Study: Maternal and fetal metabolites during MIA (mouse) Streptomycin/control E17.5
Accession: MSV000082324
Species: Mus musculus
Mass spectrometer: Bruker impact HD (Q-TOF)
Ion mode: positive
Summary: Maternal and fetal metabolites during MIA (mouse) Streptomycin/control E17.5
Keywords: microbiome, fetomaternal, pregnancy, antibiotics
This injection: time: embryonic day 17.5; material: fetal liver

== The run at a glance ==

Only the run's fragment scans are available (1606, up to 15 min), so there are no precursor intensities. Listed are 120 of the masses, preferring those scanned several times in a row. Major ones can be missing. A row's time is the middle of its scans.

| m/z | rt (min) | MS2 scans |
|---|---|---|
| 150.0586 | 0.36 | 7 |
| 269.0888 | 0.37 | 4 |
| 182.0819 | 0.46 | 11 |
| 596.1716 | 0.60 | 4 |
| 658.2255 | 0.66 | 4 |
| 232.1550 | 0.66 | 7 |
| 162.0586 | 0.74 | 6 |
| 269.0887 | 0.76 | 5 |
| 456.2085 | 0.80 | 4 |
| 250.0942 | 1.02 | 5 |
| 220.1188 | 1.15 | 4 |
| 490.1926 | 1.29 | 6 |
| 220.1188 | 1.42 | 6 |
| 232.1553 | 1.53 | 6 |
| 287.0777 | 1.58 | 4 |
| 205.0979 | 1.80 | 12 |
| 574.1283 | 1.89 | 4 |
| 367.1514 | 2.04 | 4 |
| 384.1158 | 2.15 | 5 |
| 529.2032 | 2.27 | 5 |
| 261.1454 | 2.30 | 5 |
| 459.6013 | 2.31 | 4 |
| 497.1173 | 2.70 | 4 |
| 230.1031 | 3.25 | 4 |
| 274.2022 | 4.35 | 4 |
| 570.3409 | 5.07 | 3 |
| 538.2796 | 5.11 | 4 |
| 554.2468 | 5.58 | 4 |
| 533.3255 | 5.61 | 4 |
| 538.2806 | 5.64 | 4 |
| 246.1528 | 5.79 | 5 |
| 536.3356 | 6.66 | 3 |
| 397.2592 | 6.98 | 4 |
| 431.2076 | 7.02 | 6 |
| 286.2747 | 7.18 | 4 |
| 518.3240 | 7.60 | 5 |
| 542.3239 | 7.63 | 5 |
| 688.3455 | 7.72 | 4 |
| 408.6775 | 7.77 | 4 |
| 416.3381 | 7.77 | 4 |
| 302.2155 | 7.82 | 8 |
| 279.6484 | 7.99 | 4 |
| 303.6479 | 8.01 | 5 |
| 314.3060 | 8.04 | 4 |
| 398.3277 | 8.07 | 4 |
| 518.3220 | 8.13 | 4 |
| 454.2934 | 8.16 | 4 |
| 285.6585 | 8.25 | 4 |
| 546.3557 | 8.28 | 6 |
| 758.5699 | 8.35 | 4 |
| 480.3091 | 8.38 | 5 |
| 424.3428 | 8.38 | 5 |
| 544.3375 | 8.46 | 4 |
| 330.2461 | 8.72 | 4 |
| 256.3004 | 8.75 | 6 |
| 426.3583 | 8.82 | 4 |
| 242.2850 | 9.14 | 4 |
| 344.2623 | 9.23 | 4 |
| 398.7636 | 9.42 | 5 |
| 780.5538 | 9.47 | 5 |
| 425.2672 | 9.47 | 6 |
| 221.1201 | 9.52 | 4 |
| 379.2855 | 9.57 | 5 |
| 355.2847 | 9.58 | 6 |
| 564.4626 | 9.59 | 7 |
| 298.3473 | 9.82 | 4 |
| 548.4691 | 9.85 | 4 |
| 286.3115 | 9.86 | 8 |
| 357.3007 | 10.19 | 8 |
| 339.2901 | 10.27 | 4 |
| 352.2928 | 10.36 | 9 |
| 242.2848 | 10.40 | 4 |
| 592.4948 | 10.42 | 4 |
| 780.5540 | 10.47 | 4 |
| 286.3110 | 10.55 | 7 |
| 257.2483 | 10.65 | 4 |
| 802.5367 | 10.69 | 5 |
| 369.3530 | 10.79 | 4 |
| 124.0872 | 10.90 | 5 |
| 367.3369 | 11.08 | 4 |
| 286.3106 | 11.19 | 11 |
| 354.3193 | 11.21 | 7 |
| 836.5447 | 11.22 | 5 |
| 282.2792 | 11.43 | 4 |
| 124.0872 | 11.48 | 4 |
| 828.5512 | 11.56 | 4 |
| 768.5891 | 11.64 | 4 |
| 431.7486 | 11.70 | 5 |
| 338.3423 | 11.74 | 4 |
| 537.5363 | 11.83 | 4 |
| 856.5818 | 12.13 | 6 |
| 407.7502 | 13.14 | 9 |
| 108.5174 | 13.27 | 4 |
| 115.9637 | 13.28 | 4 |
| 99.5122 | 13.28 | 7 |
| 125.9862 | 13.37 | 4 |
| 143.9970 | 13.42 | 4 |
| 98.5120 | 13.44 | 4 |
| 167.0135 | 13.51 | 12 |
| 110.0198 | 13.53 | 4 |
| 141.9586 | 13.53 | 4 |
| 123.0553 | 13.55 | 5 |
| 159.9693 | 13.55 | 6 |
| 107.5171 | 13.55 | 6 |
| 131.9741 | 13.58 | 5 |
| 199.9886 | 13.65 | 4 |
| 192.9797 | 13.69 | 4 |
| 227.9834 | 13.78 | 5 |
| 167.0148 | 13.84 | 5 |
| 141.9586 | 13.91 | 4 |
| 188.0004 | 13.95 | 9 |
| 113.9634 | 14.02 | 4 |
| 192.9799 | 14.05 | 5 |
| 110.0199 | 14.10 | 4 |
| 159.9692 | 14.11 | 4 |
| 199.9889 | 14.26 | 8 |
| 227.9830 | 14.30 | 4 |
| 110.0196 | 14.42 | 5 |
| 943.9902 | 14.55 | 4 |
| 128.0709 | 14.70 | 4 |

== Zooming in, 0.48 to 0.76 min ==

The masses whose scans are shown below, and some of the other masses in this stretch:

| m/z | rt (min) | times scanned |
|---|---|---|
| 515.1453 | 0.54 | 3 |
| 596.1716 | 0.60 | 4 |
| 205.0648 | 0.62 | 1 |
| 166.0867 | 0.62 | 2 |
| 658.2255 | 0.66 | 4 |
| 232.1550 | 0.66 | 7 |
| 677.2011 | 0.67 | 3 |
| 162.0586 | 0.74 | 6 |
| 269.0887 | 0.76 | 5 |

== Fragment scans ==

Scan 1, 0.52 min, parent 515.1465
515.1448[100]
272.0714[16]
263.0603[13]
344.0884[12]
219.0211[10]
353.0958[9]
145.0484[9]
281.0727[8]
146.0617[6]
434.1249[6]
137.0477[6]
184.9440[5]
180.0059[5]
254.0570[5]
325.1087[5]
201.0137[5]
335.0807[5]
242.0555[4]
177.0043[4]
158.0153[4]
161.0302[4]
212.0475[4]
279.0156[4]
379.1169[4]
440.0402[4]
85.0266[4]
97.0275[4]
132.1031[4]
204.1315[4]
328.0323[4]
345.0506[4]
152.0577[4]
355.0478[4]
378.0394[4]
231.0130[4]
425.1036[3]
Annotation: Losses from the precursor: C6H10O5 to 353.0958, C6H12O6 to 335.0807. By mass alone: 132.1031 C6H14NO2+. Formula: undetermined. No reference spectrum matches.

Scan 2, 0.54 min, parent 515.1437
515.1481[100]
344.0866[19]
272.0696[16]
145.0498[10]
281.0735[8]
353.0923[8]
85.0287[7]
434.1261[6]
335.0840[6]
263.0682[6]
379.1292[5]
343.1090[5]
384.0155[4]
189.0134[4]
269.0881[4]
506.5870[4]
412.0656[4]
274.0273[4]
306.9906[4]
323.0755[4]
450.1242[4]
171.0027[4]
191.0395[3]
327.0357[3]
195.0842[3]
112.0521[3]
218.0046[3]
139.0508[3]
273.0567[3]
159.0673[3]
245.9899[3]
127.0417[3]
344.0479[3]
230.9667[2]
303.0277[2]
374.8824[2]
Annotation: Losses from the precursor: C6H10O5 to 353.0923, C12H20O10 to 191.0395. By mass alone: 85.0287 C4H5O2+. Formula: undetermined. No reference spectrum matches.

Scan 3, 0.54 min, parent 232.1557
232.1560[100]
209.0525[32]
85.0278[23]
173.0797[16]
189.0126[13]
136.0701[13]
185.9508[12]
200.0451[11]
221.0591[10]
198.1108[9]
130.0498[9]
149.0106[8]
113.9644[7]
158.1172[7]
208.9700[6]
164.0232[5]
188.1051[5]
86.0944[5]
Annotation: Best ion formula, uncertain: C11H22NO4+. This scan alone may not settle the call.

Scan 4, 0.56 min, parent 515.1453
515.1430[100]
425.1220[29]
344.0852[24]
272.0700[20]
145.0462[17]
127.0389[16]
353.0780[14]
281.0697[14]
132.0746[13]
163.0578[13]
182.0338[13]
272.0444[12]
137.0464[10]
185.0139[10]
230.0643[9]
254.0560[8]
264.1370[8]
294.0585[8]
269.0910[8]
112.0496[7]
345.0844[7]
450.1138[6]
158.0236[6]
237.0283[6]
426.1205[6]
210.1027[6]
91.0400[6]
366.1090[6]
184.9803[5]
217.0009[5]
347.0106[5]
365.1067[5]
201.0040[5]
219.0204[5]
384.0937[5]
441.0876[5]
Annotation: Formula only (level 4): ion C17H25F2N4O12+; adduct uncertain.
Annotated peaks:
- 112.0496 C4H6N3O+
- 145.0462 C7H7F2O+
- 347.0106 C6H8FN4O12+
- 426.1205 C16H22F2NO10+ (CH3N3O2 lost)
- 515.1430 C17H25F2N4O12+ precursor

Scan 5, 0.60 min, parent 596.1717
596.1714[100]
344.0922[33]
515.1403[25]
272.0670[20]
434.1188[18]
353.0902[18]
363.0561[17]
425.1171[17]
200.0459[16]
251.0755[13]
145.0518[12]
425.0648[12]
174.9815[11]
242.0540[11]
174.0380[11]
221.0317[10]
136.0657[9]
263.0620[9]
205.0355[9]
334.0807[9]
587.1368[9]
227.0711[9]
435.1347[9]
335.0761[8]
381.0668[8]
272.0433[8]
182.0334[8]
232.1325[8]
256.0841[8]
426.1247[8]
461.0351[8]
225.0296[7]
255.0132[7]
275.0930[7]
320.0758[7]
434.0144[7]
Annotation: Losses from the precursor: C6H10O5 to 434.1188, C12H20O10 to 272.0670. Formula: undetermined. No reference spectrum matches.

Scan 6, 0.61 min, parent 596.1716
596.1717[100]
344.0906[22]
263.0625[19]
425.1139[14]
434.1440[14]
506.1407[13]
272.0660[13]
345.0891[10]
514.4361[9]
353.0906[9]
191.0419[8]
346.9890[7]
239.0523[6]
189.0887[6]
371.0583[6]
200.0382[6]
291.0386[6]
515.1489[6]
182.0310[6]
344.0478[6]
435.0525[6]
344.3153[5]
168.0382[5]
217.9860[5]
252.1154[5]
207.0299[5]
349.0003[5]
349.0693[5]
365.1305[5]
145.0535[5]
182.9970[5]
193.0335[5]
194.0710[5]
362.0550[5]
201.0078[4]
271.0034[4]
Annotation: Losses from the precursor: C12H20O10 to 272.0660. Candidate ion formulas, none certain: C25H30N3O14+, score 0.12. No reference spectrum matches.

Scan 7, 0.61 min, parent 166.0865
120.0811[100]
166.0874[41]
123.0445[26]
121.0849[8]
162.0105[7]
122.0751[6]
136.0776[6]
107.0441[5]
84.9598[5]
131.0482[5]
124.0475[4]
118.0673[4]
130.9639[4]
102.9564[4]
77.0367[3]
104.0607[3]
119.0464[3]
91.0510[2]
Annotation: C9H12NO2+; most likely C9H11NO2 as [M+H]+. No structure assigned.
Annotated peaks:
- 120.0811 C8H10N+ (CH2O2 lost)
- 123.0445 C7H7O2+ (C2H5N lost)
- 131.0482 C9H7O+ (H2O + NH3 lost)
- 166.0874 C9H12NO2+ precursor
Ranked candidates for C9H11NO2 [M+H]+:
- Phenylalanine, NC(Cc1ccccc1)C(=O)O, p=0.33
- 2,3,5,6-tetrahydro-1H-indole-2-carboxylic acid, O=C(O)C1CC2=CCCC=C2N1, p=0.09
- other, p=0.58

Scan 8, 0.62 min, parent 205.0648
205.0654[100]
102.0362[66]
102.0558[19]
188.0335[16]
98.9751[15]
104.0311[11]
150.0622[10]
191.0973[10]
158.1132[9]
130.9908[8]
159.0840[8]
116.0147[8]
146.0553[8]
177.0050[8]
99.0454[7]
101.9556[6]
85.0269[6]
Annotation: C7H13N2O3S+; most likely C7H12N2O3S as [M+H]+. No structure assigned.

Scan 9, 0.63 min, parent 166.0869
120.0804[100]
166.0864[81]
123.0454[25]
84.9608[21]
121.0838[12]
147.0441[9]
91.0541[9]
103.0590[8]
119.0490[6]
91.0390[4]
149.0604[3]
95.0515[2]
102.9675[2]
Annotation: C9H12NO2+; most likely C9H11NO2 as [M+H]+. No structure assigned. This scan alone may not settle the call.
Annotated peaks:
- 91.0541 C7H7+ (C2H5NO2 lost)
- 119.0490 C8H7O+ (CH5NO lost)
- 120.0804 C8H10N+ (CH2O2 lost)
- 166.0864 C9H12NO2+ precursor
Ranked candidates for C9H11NO2 [M+H]+:
- Phenylalanine, NC(Cc1ccccc1)C(=O)O, p=0.30
- 2,3,5,6-tetrahydro-1H-indole-2-carboxylic acid, O=C(O)C1CC2=CCCC=C2N1, p=0.08
- other, p=0.62

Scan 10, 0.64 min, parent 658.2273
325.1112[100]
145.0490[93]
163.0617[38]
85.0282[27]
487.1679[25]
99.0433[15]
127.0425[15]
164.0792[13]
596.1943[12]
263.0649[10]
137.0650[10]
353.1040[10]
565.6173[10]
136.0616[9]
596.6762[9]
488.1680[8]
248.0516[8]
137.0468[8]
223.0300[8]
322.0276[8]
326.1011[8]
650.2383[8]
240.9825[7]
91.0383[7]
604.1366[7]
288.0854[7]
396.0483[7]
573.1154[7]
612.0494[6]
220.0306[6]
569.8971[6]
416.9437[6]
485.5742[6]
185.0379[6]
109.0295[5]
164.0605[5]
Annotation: By mass alone: 109.0295 C6H5O2+, 91.0383 C3H7O3+, 85.0282 C4H5O2+. Formula: undetermined. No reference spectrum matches.

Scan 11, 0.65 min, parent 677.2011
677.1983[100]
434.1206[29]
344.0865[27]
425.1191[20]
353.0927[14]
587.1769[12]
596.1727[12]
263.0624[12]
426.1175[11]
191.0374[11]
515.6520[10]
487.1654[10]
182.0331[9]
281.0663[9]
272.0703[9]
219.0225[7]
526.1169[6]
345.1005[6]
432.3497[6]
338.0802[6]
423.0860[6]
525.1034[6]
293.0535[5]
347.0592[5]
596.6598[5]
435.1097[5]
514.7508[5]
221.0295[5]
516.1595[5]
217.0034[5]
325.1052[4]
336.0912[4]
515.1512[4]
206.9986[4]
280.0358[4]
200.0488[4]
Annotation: Losses from the precursor: C6H10O5 to 515.1512, C12H20O10 to 353.0927. Formula: undetermined. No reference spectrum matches.

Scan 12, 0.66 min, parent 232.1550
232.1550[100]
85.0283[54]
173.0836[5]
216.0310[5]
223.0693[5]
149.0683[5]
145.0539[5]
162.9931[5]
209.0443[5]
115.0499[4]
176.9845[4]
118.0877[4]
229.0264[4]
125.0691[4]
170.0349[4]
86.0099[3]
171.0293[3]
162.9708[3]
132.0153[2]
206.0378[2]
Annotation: Best ion formula, uncertain: C11H22NO4+.
Annotated peaks:
- 85.0283 C4H5O2+
- 232.1550 C11H22NO4+ precursor

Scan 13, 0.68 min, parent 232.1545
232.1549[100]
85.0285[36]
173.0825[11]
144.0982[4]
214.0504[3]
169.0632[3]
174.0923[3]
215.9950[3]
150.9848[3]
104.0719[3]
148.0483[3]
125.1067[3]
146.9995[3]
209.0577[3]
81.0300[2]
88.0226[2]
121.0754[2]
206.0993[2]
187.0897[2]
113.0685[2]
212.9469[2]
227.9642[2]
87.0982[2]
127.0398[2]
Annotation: The ion is C11H22NO4+.
Annotated peaks:
- 85.0285 C4H5O2+
- 104.0719 C4H10NO2+
- 127.0398 C6H7O3+
- 232.1549 C11H22NO4+ precursor

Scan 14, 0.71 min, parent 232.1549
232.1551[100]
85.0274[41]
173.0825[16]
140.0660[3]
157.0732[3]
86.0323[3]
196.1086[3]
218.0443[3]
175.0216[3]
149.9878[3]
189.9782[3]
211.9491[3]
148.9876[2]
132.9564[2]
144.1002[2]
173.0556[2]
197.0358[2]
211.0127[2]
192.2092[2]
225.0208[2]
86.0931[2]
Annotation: Lipid: CAR 4:0 (C11H21NO4, [M+H]+). The spectrum gives chain length, not branching or attachment site.
Annotated peaks:
- 85.0274 C4H5O2+
- 232.1551 C11H22NO4+ precursor

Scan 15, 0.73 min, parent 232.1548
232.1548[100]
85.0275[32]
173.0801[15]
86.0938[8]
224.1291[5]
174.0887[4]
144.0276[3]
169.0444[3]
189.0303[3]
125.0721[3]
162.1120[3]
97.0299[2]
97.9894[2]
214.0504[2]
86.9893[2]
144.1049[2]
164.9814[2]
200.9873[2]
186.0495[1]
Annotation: The ion is C11H22NO4+.
Annotated peaks:
- 85.0275 C4H5O2+
- 162.1120 C7H16NO3+ (C4H6O lost)
- 173.0801 C8H13O4+ (C3H9N lost)
- 232.1548 C11H22NO4+ precursor

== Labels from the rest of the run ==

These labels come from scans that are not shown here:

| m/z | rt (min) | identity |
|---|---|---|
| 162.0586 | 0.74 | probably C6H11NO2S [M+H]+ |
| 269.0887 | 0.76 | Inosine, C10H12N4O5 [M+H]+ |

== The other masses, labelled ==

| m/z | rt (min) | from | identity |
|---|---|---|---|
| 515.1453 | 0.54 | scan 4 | C17H25F2N4O12+ |
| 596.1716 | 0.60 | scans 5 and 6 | no label |
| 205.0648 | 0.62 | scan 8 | probably C7H12N2O3S [M+H]+ |
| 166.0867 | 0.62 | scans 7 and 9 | probably C9H11NO2 [M+H]+ |
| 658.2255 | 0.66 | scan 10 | no label |
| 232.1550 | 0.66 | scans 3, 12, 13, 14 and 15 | CAR 4:0, C11H21NO4 [M+H]+ |
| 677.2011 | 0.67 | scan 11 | no label |